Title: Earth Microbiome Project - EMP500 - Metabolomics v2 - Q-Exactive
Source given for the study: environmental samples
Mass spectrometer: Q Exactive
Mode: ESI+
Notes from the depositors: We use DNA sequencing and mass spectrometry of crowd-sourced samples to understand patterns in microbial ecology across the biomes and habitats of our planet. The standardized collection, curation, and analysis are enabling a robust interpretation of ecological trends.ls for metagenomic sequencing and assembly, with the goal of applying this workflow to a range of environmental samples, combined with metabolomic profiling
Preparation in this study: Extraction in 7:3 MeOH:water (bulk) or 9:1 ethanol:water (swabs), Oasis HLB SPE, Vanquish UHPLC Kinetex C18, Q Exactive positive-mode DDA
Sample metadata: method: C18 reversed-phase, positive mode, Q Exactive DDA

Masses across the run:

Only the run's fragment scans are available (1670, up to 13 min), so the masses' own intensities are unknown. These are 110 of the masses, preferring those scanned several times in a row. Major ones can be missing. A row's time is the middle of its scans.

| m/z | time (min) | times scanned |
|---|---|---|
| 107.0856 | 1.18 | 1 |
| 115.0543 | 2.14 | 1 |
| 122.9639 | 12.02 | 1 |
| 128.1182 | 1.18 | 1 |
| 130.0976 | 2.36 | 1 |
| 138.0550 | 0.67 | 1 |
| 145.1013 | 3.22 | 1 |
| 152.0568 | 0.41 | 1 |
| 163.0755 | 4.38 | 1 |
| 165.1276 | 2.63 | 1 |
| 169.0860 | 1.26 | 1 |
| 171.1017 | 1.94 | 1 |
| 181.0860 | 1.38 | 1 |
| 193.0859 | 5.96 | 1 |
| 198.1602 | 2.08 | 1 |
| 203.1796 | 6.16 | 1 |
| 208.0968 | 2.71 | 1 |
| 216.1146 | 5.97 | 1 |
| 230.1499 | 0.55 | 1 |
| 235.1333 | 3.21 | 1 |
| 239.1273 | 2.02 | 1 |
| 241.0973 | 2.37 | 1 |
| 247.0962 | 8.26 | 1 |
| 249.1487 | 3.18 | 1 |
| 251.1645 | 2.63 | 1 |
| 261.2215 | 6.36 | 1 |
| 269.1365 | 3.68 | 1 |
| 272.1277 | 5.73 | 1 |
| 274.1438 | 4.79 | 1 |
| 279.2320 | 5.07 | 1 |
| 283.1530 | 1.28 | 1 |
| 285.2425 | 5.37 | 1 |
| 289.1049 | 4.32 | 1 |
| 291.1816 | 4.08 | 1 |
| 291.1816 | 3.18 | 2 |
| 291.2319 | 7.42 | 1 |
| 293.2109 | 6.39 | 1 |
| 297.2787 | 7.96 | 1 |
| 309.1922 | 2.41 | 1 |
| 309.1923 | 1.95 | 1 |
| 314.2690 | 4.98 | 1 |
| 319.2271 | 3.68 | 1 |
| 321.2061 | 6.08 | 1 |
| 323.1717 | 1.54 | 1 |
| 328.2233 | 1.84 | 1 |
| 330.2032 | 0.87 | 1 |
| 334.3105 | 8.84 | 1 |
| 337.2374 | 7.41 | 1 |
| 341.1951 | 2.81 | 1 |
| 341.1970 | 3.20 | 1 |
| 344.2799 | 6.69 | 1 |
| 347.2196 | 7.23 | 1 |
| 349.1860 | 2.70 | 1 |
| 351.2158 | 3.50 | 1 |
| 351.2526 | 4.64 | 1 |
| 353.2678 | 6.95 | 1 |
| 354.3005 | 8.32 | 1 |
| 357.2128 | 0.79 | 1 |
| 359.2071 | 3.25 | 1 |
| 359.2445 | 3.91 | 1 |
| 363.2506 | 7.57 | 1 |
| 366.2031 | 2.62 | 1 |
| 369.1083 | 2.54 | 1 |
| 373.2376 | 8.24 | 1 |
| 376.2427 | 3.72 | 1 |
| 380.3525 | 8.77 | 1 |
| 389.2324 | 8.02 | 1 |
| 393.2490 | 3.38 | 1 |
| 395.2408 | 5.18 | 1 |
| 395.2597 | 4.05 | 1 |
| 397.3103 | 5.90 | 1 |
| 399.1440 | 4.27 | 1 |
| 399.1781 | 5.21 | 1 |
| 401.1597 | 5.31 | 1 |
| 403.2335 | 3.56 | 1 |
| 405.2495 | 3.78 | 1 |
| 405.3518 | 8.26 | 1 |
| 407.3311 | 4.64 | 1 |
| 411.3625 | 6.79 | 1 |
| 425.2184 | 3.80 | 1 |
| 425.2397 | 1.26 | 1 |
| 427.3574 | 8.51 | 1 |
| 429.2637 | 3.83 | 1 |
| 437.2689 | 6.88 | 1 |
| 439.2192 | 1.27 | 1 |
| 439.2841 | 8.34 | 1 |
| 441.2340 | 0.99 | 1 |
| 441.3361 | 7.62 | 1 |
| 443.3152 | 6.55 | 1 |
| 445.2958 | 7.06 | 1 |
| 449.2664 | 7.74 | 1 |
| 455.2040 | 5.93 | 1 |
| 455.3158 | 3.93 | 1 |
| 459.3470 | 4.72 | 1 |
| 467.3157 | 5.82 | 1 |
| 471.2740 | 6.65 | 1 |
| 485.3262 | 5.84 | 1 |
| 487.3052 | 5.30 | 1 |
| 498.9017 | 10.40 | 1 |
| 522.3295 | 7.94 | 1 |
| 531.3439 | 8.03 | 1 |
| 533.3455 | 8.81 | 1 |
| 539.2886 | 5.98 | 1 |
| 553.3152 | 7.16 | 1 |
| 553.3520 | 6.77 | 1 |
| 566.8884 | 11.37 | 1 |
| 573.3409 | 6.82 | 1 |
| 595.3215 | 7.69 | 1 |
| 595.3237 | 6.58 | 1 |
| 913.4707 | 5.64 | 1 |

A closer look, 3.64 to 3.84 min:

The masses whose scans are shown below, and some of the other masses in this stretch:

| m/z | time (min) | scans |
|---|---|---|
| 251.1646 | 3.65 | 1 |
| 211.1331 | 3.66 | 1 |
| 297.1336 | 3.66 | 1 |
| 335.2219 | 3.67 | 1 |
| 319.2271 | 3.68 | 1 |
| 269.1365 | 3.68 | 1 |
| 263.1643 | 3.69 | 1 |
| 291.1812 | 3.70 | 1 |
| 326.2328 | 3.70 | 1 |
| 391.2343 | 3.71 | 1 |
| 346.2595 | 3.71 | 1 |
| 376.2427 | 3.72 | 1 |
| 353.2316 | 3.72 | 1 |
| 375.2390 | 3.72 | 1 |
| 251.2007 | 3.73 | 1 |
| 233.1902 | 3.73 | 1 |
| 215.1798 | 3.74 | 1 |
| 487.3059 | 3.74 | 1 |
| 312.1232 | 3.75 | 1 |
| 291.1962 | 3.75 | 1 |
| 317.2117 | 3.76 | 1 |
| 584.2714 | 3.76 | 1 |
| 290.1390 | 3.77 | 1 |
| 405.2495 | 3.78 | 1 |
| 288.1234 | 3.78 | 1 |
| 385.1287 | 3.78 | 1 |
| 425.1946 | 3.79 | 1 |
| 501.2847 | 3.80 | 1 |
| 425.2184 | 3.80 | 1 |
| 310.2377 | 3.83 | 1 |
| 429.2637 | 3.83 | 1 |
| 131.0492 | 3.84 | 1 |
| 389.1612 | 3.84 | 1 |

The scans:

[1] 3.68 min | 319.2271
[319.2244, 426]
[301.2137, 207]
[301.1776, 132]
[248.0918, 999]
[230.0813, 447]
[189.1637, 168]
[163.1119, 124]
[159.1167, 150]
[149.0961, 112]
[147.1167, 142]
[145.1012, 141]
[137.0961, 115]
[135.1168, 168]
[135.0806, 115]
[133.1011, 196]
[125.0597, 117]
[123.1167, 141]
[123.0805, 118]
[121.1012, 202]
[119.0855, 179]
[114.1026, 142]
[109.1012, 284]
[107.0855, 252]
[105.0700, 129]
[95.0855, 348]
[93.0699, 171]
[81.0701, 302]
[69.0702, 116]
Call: Composition C20H31O3+; not identified further. Confidence 1.00.
Fragment ions:
m/z 69.0702 C5H9+
m/z 81.0701 C6H9+
m/z 93.0699 C7H9+
m/z 95.0855 C7H11+
m/z 105.0700 C8H9+
m/z 107.0855 C8H11+
m/z 109.1012 C8H13+
m/z 119.0855 C9H11+
m/z 123.0805 C8H11O+ (C12H20O2 lost)
m/z 125.0597 C7H9O2+ (C13H22O lost)
m/z 135.0806 C9H11O+ (C11H20O2 lost)
m/z 137.0961 C9H13O+ (C11H18O2 lost)
m/z 145.1012 C11H13+ (C9H18O3 lost)
m/z 149.0961 C10H13O+ (C10H18O2 lost)
m/z 159.1167 C12H15+ (C8H16O3 lost)
m/z 163.1119 C11H15O+ (C9H16O2 lost)
m/z 189.1637 C14H21+ (C6H10O3 lost)
m/z 319.2244 C20H31O3+ precursor

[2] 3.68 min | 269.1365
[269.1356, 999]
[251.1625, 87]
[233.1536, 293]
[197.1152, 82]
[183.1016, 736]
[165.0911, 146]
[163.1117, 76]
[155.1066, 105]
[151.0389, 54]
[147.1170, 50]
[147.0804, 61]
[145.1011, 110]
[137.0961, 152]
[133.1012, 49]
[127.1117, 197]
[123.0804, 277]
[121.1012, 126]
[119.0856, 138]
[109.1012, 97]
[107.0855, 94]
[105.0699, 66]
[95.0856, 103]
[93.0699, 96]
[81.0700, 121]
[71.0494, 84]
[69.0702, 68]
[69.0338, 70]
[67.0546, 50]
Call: Tentative composition C12H22NaO5+. This ion alone may not settle the call. Confidence 0.54.
Fragment ions:
m/z 67.0546 C5H7+
m/z 69.0338 C4H5O+
m/z 69.0702 C5H9+
m/z 71.0494 C4H7O+ (C8H15NaO4 lost)
m/z 81.0700 C6H9+ (C6H13NaO5 lost)
m/z 93.0699 C7H9+
m/z 95.0856 C7H11+ (C5H11NaO5 lost)
m/z 105.0699 C8H9+
m/z 107.0855 C8H11+
m/z 109.1012 C8H13+ (C4H9NaO5 lost)
m/z 119.0856 C9H11+
m/z 123.0804 C8H11O+
m/z 127.1117 C8H15O+ (C4H7NaO4 lost)
m/z 137.0961 C9H13O+
m/z 145.1011 C11H13+
m/z 147.0804 C10H11O+
m/z 155.1066 C9H15O2+ (C3H7NaO3 lost)
m/z 163.1117 C11H15O+
m/z 165.0911 C10H13O2+
m/z 183.1016 C10H15O3+
m/z 197.1152 C9H18NaO3+ (C3H4O2 lost)
m/z 269.1356 C12H22NaO5+ precursor

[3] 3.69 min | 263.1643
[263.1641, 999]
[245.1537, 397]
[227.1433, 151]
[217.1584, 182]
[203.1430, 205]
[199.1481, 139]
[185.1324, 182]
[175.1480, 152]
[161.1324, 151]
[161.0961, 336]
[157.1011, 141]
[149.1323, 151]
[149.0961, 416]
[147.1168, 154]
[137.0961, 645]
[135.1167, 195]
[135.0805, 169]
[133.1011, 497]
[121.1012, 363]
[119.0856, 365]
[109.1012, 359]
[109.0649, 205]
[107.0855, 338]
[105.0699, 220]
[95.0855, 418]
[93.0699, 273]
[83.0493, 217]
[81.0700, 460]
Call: Level 3: related to the [M+H]+ ion of Isopetasol, CC(C)=C1CC2(C)C(=CC1=O)CCC(O)C2C, with +CO (+27.9949 Da). Ion C16H23O3+, neutral C16H22O3. Treat the relationship as a lead only.
Fragment ions:
m/z 81.0700 C6H9+ (C10H14O3 lost)
m/z 83.0493 C5H7O+ (C11H16O2 lost)
m/z 93.0699 C7H9+ (C9H14O3 lost)
m/z 95.0855 C7H11+ (C9H12O3 lost)
m/z 105.0699 C8H9+ (C8H14O3 lost)
m/z 107.0855 C8H11+ (C8H12O3 lost)
m/z 109.0649 C7H9O+ (C9H14O2 lost)
m/z 109.1012 C8H13+ (C8H10O3 lost)
m/z 119.0856 C9H11+ (C7H12O3 lost)
m/z 135.0805 C9H11O+ (C7H12O2 lost)
m/z 137.0961 C9H13O+ (C7H10O2 lost)
m/z 149.0961 C10H13O+ (C6H10O2 lost)
m/z 157.1011 C12H13+ (C4H10O3 lost)
m/z 161.0961 C11H13O+ (C5H10O2 lost)
m/z 161.1324 C12H17+ (C4H6O3 lost)
m/z 175.1480 C13H19+ (C3H4O3 lost)
m/z 199.1481 C15H19+ (CH2O2 + H2O lost)
m/z 203.1430 C14H19O+ (C2H4O2 lost)
m/z 217.1584 C15H21O+ (CH2O2 lost)
m/z 227.1433 C16H19O+ (2 H2O lost)
m/z 245.1537 C16H21O2+ (H2O lost)
m/z 263.1641 C16H23O3+ precursor

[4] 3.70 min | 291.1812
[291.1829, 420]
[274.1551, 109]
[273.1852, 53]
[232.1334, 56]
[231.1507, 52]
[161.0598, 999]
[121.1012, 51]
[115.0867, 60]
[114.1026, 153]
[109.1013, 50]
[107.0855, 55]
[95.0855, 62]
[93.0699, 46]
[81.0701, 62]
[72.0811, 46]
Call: Likely formula C15H22N4O2 ([M+H]+, ion C15H23N4O2+). Confidence 0.92. Likely class: Cinnamic acids and derivatives.
Fragment ions:
m/z 72.0811 C4H10N+
m/z 81.0701 C6H9+
m/z 93.0699 C7H9+ (C8H14N4O2 lost)
m/z 95.0855 C7H11+ (C8H12N4O2 lost)
m/z 107.0855 C8H11+ (C7H12N4O2 lost)
m/z 109.1013 C8H13+ (C7H10N4O2 lost)
m/z 114.1026 C5H12N3+ (C10H11NO2 lost)
m/z 115.0867 C5H11N2O+ (C10H12N2O lost)
m/z 161.0598 C10H9O2+ (C5H14N4 lost)
m/z 232.1334 C14H18NO2+ (CH5N3 lost)
m/z 274.1551 C15H20N3O2+ (NH3 lost)
m/z 291.1829 C15H23N4O2+ precursor
Candidates for C15H22N4O2 [M+H]+, with the chance of each:
COc1ccc(C=CC(=O)NCCCCNC(=N)N)cc1 (in silico) 0.16
Cc1cc(C=CC(=O)NCCCCNC(=N)N)ccc1O (in silico) 0.03
COc1cccc(C=CC(=O)NCCCCNC(=N)N)c1 (in silico) 0.03
not listed 0.78

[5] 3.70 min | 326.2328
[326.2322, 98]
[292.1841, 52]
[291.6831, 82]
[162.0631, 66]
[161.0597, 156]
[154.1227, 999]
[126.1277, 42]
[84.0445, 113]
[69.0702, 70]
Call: Composition C18H32NO4+; not identified further. Confidence 1.00.
Fragment ions:
m/z 69.0702 C5H9+
m/z 84.0445 C4H6NO+
m/z 126.1277 C8H16N+
m/z 154.1227 C9H16NO+ (C9H16O3 lost)
m/z 161.0597 C10H9O2+
m/z 326.2322 C18H32NO4+ precursor

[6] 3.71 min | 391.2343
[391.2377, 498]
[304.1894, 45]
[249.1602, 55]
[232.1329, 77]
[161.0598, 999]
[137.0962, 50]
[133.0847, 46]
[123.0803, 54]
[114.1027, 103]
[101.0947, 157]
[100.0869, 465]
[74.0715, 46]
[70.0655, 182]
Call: Tentative composition C20H31N4O4+. This ion alone may not settle the call. Confidence 0.76.
Fragment ions:
m/z 70.0655 C4H8N+
m/z 100.0869 C4H10N3+
m/z 114.1027 C5H12N3+
m/z 123.0803 C8H11O+
m/z 137.0962 C9H13O+
m/z 161.0598 C10H9O2+
m/z 232.1329 C14H18NO2+ (C6H13N3O2 lost)
m/z 249.1602 C14H21N2O2+ (C6H10N2O2 lost)
m/z 391.2377 C20H31N4O4+ precursor

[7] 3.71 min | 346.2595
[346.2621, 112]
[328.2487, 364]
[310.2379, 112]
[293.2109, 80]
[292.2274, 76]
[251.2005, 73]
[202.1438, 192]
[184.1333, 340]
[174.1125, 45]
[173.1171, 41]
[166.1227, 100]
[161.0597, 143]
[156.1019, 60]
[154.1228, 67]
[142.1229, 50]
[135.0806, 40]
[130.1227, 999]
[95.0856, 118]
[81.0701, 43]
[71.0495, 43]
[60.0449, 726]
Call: Likely formula C18H35NO5 ([M+H]+, ion C18H36NO5+). A better scan would help confirm this. Confidence 0.79.
Fragment ions:
m/z 60.0449 C2H6NO+
m/z 71.0495 C4H7O+
m/z 81.0701 C6H9+
m/z 95.0856 C7H11+
m/z 130.1227 C7H16NO+
m/z 135.0806 C9H11O+
m/z 142.1229 C8H16NO+
m/z 154.1228 C9H16NO+ (C9H20O4 lost)
m/z 156.1019 C8H14NO2+ (C10H22O3 lost)
m/z 161.0597 C10H9O2+
m/z 166.1227 C10H16NO+
m/z 173.1171 C9H17O3+ (C9H19NO2 lost)
m/z 174.1125 C8H16NO3+ (C10H20O2 lost)
m/z 184.1333 C10H18NO2+ (C8H18O3 lost)
m/z 202.1438 C10H20NO3+ (C8H16O2 lost)
m/z 251.2005 C16H27O2+
m/z 292.2274 C18H30NO2+ (3 H2O lost)
m/z 293.2109 C18H29O3+ (2 H2O + NH3 lost)
m/z 310.2379 C18H32NO3+ (2 H2O lost)
m/z 328.2487 C18H34NO4+ (H2O lost)
m/z 346.2621 C18H36NO5+ precursor

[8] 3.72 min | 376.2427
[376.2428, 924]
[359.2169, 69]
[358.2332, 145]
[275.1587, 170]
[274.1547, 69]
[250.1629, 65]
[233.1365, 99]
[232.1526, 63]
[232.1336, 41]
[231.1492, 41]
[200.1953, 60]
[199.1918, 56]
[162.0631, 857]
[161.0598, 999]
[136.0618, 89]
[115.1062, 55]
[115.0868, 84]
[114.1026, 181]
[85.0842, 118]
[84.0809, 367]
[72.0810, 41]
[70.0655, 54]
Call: Likely formula C20H30N4O3 ([M+H]+, ion C20H31N4O3+). The selected precursor is its M+1 isotope peak. Confidence 0.84.

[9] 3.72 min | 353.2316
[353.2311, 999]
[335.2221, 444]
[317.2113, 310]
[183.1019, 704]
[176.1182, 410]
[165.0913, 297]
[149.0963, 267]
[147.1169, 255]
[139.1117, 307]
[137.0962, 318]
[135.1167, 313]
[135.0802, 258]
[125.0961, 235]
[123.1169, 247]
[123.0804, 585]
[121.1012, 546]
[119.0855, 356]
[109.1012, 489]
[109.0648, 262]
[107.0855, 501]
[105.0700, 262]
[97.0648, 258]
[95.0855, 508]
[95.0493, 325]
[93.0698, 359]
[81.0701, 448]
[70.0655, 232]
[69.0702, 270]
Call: Neutral losses: H2O to 335.2221, 2 H2O to 317.2113. By mass alone: 165.0913 C10H13O2+, 149.0963 C10H13O+, 139.1117 C9H15O+, 137.0962 C9H13O+, 135.0802 C9H11O+, 125.0961 C8H13O+, 123.0804 C8H11O+, 119.0855 C9H11+, 109.1012 C8H13+, 109.0648 C7H9O+, 107.0855 C8H11+, 105.0700 C8H9+, 97.0648 C6H9O+, 95.0855 C7H11+, 95.0493 C6H7O+, 93.0698 C7H9+, 81.0701 C6H9+, 70.0655 C4H8N+, 69.0702 C5H9+.

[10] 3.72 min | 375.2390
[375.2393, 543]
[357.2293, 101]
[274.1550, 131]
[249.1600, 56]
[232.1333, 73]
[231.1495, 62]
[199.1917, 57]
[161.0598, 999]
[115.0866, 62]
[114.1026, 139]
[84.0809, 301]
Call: Likely formula C20H30N4O3 ([M+H]+, ion C20H31N4O3+). Confidence 0.90. Likely class: Cinnamic acids and derivatives.
Fragment ions:
m/z 84.0809 C5H10N+
m/z 114.1026 C5H12N3+
m/z 115.0866 C5H11N2O+
m/z 161.0598 C10H9O2+
m/z 199.1917 C10H23N4+ (C10H8O3 lost)
m/z 231.1495 C14H19N2O+ (C6H12N2O2 lost)
m/z 232.1333 C14H18NO2+ (C6H13N3O lost)
m/z 249.1600 C14H21N2O2+ (C6H10N2O lost)
m/z 274.1550 C15H20N3O2+ (C5H11NO lost)
m/z 357.2293 C20H29N4O2+ (H2O lost)
m/z 375.2393 C20H31N4O3+ precursor
Candidates for C20H30N4O3 [M+H]+, with the chance of each:
COc1ccc(C=CC(=O)NCCCCNC(=N)NCC2OC2(C)C)cc1 (in silico) 0.12
COc1ccc(C=CC(=O)NCCCCNC(=N)NCC=C(C)CO)cc1 (in silico) 0.03
not listed 0.85

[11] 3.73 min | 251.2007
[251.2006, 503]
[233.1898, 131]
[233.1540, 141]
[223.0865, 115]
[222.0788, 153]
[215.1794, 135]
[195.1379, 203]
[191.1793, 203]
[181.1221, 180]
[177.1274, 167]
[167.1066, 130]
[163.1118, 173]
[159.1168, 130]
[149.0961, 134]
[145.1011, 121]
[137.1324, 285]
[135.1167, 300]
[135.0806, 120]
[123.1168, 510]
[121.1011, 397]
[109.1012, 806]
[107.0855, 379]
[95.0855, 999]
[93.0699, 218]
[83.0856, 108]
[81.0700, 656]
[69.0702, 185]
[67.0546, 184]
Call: Composition C16H27O2+; not identified further. Confidence 1.00. Likely class: Fatty Acyls.
Fragment ions:
m/z 67.0546 C5H7+ (C11H20O2 lost)
m/z 69.0702 C5H9+ (C11H18O2 lost)
m/z 81.0700 C6H9+ (C10H18O2 lost)
m/z 83.0856 C6H11+ (C10H16O2 lost)
m/z 93.0699 C7H9+ (C9H18O2 lost)
m/z 95.0855 C7H11+ (C9H16O2 lost)
m/z 107.0855 C8H11+ (C8H16O2 lost)
m/z 109.1012 C8H13+ (C8H14O2 lost)
m/z 135.0806 C9H11O+ (C7H16O lost)
m/z 137.1324 C10H17+ (C6H10O2 lost)
m/z 149.0961 C10H13O+ (C6H14O lost)
m/z 163.1118 C11H15O+ (C5H12O lost)
m/z 167.1066 C10H15O2+ (C6H12 lost)
m/z 177.1274 C12H17O+ (C4H10O lost)
m/z 181.1221 C11H17O2+ (C5H10 lost)
m/z 191.1793 C14H23+ (C2H4O2 lost)
m/z 195.1379 C12H19O2+ (C4H8 lost)
m/z 215.1794 C16H23+ (2 H2O lost)
m/z 233.1898 C16H25O+ (H2O lost)
m/z 251.2006 C16H27O2+ precursor

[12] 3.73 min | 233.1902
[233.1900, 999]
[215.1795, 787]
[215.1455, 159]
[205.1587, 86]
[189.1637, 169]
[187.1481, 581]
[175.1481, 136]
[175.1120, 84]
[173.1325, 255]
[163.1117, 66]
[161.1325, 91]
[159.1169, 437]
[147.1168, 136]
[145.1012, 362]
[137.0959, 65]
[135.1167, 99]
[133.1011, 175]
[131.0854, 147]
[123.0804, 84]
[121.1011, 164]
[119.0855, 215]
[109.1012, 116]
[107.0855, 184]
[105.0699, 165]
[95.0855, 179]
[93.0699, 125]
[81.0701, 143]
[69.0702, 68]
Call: Composition C16H25O+; not identified further. Confidence 1.00.
Fragment ions:
m/z 69.0702 C5H9+ (C11H16O lost)
m/z 81.0701 C6H9+ (C10H16O lost)
m/z 93.0699 C7H9+ (C9H16O lost)
m/z 95.0855 C7H11+ (C9H14O lost)
m/z 105.0699 C8H9+ (C8H16O lost)
m/z 107.0855 C8H11+ (C8H14O lost)
m/z 109.1012 C8H13+ (C8H12O lost)
m/z 119.0855 C9H11+ (C7H14O lost)
m/z 123.0804 C8H11O+ (C8H14 lost)
m/z 131.0854 C10H11+ (C6H14O lost)
m/z 137.0959 C9H13O+ (C7H12 lost)
m/z 145.1012 C11H13+ (C5H12O lost)
m/z 159.1169 C12H15+ (C4H10O lost)
m/z 161.1325 C12H17+ (C4H8O lost)
m/z 163.1117 C11H15O+ (C5H10 lost)
m/z 173.1325 C13H17+ (C3H8O lost)
m/z 175.1120 C12H15O+ (C4H10 lost)
m/z 175.1481 C13H19+ (C3H6O lost)
m/z 187.1481 C14H19+ (C2H6O lost)
m/z 189.1637 C14H21+ (C2H4O lost)
m/z 205.1587 C14H21O+ (C2H4 lost)
m/z 215.1795 C16H23+ (H2O lost)
m/z 233.1900 C16H25O+ precursor

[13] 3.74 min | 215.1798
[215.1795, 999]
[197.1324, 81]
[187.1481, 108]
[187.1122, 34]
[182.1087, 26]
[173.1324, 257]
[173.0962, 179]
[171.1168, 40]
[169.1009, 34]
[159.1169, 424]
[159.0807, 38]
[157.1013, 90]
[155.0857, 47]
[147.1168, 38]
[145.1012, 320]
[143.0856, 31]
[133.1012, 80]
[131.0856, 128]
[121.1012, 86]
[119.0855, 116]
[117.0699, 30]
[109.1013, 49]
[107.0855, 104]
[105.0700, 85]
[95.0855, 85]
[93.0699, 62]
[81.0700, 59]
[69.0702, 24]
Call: Composition C16H23+; not identified further. Confidence 1.00.
Fragment ions:
m/z 69.0702 C5H9+ (C11H14 lost)
m/z 81.0700 C6H9+ (C10H14 lost)
m/z 93.0699 C7H9+ (C9H14 lost)
m/z 95.0855 C7H11+ (C9H12 lost)
m/z 105.0700 C8H9+ (C8H14 lost)
m/z 107.0855 C8H11+ (C8H12 lost)
m/z 109.1013 C8H13+ (C8H10 lost)
m/z 117.0699 C9H9+ (C7H14 lost)
m/z 119.0855 C9H11+ (C7H12 lost)
m/z 131.0856 C10H11+ (C6H12 lost)
m/z 143.0856 C11H11+ (C5H12 lost)
m/z 145.1012 C11H13+ (C5H10 lost)
m/z 157.1013 C12H13+ (C4H10 lost)
m/z 159.1169 C12H15+ (C4H8 lost)
m/z 171.1168 C13H15+ (C3H8 lost)
m/z 173.1324 C13H17+ (C3H6 lost)
m/z 187.1481 C14H19+ (C2H4 lost)
m/z 215.1795 C16H23+ precursor

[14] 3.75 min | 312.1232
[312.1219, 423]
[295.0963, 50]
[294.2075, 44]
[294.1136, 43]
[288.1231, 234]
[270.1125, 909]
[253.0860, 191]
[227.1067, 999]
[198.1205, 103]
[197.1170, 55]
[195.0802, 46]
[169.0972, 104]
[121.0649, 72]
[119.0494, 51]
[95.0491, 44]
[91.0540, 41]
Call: Tentative composition C18H18NO4+. Confidence 0.88.
Fragment ions:
m/z 91.0540 C7H7+
m/z 95.0491 C6H7O+
m/z 119.0494 C8H7O+ (C10H11NO3 lost)
m/z 121.0649 C8H9O+ (C10H9NO3 lost)
m/z 195.0802 C14H11O+ (C4H7NO3 lost)
m/z 227.1067 C15H15O2+ (C3H3NO2 lost)
m/z 253.0860 C16H13O3+ (C2H5NO lost)
m/z 270.1125 C16H16NO3+ (C2H2O lost)
m/z 295.0963 C18H15O4+ (NH3 lost)
m/z 312.1219 C18H18NO4+ precursor

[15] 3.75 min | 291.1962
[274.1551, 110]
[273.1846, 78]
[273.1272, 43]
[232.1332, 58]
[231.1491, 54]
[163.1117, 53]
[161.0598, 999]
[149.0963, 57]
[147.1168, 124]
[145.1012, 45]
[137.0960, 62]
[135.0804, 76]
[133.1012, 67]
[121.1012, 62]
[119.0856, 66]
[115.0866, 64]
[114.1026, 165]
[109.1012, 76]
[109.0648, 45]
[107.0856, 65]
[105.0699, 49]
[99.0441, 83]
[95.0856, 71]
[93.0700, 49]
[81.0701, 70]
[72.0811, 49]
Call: Likely Octinoxate, CCCCC(CC)COC(=O)C=Cc1ccc(OC)cc1 or a close isomer (C18H26O3, [M+H]+). Confidence 0.74.
Fragment ions:
m/z 81.0701 C6H9+
m/z 93.0700 C7H9+ (C11H18O3 lost)
m/z 95.0856 C7H11+ (C11H16O3 lost)
m/z 99.0441 C5H7O2+ (C13H20O lost)
m/z 105.0699 C8H9+ (C10H18O3 lost)
m/z 107.0856 C8H11+ (C10H16O3 lost)
m/z 109.0648 C7H9O+ (C11H18O2 lost)
m/z 109.1012 C8H13+ (C10H14O3 lost)
m/z 119.0856 C9H11+ (C9H16O3 lost)
m/z 135.0804 C9H11O+ (C9H16O2 lost)
m/z 137.0960 C9H13O+ (C9H14O2 lost)
m/z 145.1012 C11H13+ (C7H14O3 lost)
m/z 149.0963 C10H13O+ (C8H14O2 lost)
m/z 161.0598 C10H9O2+ (C8H18O lost)
m/z 163.1117 C11H15O+ (C7H12O2 lost)
m/z 273.1846 C18H25O2+ (H2O lost)
Candidates for C18H26O3 [M+H]+, with the chance of each:
Octinoxate, CCCCC(CC)COC(=O)C=Cc1ccc(OC)cc1 0.28
octyl 3-(4-methoxyphenyl)prop-2-enoate, CCCCCCCCOC(=O)C=Cc1ccc(OC)cc1 0.15
octan-2-yl (E)-3-(4-methoxyphenyl)prop-2-enoate, CCCCCCC(C)OC(=O)C=Cc1ccc(OC)cc1 0.04
not listed 0.53

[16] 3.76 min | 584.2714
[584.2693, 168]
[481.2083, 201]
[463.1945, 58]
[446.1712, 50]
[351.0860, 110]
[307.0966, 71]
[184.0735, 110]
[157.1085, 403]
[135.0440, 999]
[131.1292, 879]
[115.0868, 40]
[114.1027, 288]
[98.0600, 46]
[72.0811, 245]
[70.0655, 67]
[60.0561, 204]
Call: Tentative composition C29H38N5O8+. Confidence 0.87.
Fragment ions:
m/z 70.0655 C4H8N+
m/z 72.0811 C4H10N+
m/z 98.0600 C5H8NO+
m/z 114.1027 C5H12N3+
m/z 115.0868 C5H11N2O+
m/z 131.1292 C5H15N4+
m/z 135.0440 C8H7O2+
m/z 157.1085 C6H13N4O+
m/z 307.0966 C19H15O4+
m/z 351.0860 C20H15O6+
m/z 481.2083 C25H29N4O6+ (C4H9NO2 lost)
m/z 584.2693 C29H38N5O8+ precursor

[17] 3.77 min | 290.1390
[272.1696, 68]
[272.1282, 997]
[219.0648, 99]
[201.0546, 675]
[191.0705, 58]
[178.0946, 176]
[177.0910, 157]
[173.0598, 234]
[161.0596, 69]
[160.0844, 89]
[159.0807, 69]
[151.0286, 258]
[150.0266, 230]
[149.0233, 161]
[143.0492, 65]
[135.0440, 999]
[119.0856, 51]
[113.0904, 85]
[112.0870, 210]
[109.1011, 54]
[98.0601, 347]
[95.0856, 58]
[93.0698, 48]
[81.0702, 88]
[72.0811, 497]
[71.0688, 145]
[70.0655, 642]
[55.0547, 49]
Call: Likely formula C16H19NO4 ([M+H]+, ion C16H20NO4+). Confidence 0.95. Likely class: Benzodioxoles.
Fragment ions:
m/z 55.0547 C4H7+
m/z 70.0655 C4H8N+
m/z 72.0811 C4H10N+
m/z 81.0702 C6H9+
m/z 93.0698 C7H9+ (C9H11NO4 lost)
m/z 95.0856 C7H11+ (C9H9NO4 lost)
m/z 98.0601 C5H8NO+ (C11H12O3 lost)
m/z 109.1011 C8H13+ (C8H7NO4 lost)
m/z 119.0856 C9H11+ (C7H9NO4 lost)
m/z 135.0440 C8H7O2+ (C8H13NO2 lost)
m/z 143.0492 C10H7O+ (C6H13NO3 lost)
m/z 149.0233 C8H5O3+ (C8H15NO lost)
m/z 159.0807 C11H11O+ (C5H9NO3 lost)
m/z 161.0596 C10H9O2+ (C6H11NO2 lost)
m/z 173.0598 C11H9O2+ (C5H11NO2 lost)
m/z 177.0910 C11H13O2+ (C5H7NO2 lost)
m/z 191.0705 C11H11O3+ (C5H9NO lost)
m/z 201.0546 C12H9O3+ (C4H11NO lost)
m/z 219.0648 C12H11O4+ (C4H9N lost)
m/z 272.1282 C16H18NO3+ (H2O lost)
Candidates for C16H19NO4 [M+H]+, with the chance of each:
O=C(C=CCC(O)c1ccc2c(c1)OCO2)N1CCCC1 (in silico) 0.14
O=C(C=CC(O)Cc1ccc2c(c1)OCO2)N1CCCC1 (in silico) 0.05
not listed 0.81

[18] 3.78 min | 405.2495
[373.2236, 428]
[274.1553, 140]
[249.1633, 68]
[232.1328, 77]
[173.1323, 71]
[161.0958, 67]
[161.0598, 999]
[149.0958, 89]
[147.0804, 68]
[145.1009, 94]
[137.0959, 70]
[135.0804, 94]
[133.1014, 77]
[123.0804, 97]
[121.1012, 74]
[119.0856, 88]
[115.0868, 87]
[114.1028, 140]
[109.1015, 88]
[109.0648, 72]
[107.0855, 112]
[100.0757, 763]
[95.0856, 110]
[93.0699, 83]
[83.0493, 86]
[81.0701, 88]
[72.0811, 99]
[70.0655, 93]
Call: Tentative composition C21H33N4O4+. This ion alone may not settle the call. Confidence 0.54.
Fragment ions:
m/z 70.0655 C4H8N+
m/z 72.0811 C4H10N+
m/z 81.0701 C6H9+
m/z 83.0493 C5H7O+
m/z 93.0699 C7H9+
m/z 95.0856 C7H11+
m/z 100.0757 C5H10NO+
m/z 107.0855 C8H11+
m/z 109.0648 C7H9O+
m/z 109.1015 C8H13+
m/z 114.1028 C5H12N3+
m/z 115.0868 C5H11N2O+
m/z 119.0856 C9H11+
m/z 123.0804 C8H11O+
m/z 135.0804 C9H11O+
m/z 137.0959 C9H13O+
m/z 145.1009 C11H13+
m/z 147.0804 C10H11O+
m/z 149.0958 C10H13O+
m/z 161.0598 C10H9O2+
m/z 161.0958 C11H13O+
m/z 173.1323 C13H17+
m/z 232.1328 C14H18NO2+ (C7H15N3O2 lost)
m/z 249.1633 C19H21+
m/z 274.1553 C15H20N3O2+ (C6H13NO2 lost)
m/z 373.2236 C20H29N4O3+ (CH4O lost)

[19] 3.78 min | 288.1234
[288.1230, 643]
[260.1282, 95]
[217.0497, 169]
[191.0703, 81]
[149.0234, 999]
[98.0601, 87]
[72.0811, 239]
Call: Composition C16H18NO4+; not identified further. Confidence 1.00.
Fragment ions:
m/z 72.0811 C4H10N+
m/z 98.0601 C5H8NO+ (C11H10O3 lost)
m/z 149.0234 C8H5O3+ (C8H13NO lost)
m/z 191.0703 C11H11O3+ (C5H7NO lost)
m/z 217.0497 C12H9O4+ (C4H9N lost)
m/z 260.1282 C15H18NO3+ (CO lost)
m/z 288.1230 C16H18NO4+ precursor

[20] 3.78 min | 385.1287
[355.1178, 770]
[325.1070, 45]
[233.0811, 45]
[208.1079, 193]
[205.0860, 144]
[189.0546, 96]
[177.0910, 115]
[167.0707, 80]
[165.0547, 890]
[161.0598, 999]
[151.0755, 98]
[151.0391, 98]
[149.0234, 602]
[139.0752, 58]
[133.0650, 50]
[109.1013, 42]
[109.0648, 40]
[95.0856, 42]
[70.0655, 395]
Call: Neutral losses: CH2O to 355.1178. By mass alone: 167.0707 C9H11O3+, 151.0755 C9H11O2+, 70.0655 C4H8N+.

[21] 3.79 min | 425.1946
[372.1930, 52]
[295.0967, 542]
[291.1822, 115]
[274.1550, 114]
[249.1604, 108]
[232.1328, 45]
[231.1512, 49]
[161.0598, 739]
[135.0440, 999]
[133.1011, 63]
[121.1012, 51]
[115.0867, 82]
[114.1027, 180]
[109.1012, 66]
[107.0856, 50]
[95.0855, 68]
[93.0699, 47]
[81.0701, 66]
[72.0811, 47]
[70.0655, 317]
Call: By mass alone: 115.0867 C5H11N2O+, 114.1027 C5H12N3+, 109.1012 C8H13+, 95.0855 C7H11+, 81.0701 C6H9+, 70.0655 C4H8N+.

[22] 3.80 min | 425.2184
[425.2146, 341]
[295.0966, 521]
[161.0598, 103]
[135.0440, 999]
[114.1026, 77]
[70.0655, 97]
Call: Tentative composition C23H29N4O4+. Confidence 0.53.
Fragment ions:
m/z 70.0655 C4H8N+
m/z 114.1026 C5H12N3+
m/z 135.0440 C8H7O2+
m/z 161.0598 C10H9O2+
m/z 295.0966 C18H15O4+ (C5H14N4 lost)
m/z 425.2146 C23H29N4O4+ precursor

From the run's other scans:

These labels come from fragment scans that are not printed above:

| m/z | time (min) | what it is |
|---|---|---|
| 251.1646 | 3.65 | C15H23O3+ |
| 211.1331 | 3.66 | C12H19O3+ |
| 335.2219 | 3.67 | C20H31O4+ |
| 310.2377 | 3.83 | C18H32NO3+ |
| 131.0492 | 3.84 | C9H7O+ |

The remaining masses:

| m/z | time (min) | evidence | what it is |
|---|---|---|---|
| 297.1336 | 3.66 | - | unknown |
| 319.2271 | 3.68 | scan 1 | C20H31O3+ |
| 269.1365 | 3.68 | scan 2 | tentatively C12H22NaO5+ |
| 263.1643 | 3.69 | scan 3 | probably C16H22O3 [M+H]+ |
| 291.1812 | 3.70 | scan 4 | probably C15H22N4O2 [M+H]+ |
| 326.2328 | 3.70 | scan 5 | C18H32NO4+ |
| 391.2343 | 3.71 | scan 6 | tentatively C20H31N4O4+ |
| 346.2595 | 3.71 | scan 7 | probably C18H35NO5 [M+H]+ |
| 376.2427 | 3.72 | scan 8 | perhaps an isotope peak of C20H31N4O3+ |
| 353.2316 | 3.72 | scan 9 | unknown |
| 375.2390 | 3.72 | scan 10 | probably C20H30N4O3 [M+H]+ |
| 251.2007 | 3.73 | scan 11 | C16H27O2+ |
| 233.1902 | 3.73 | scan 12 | C16H25O+ |
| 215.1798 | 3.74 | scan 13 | C16H23+ |
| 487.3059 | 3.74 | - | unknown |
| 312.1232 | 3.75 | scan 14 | tentatively C18H18NO4+ |
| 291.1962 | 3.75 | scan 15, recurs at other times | likely Octinoxate or an isomer, C18H26O3 [M+H]+, usually a lab contaminant (perhaps background, or a peak's tail) |
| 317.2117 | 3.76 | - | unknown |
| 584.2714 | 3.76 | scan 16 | tentatively C29H38N5O8+ |
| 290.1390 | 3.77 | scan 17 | probably C16H19NO4 [M+H]+ |
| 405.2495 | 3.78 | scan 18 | tentatively C21H33N4O4+ |
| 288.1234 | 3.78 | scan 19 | C16H18NO4+ |
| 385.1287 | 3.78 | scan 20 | unknown |
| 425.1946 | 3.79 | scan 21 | unknown |
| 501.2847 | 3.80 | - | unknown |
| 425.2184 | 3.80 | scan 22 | tentatively C23H29N4O4+ |
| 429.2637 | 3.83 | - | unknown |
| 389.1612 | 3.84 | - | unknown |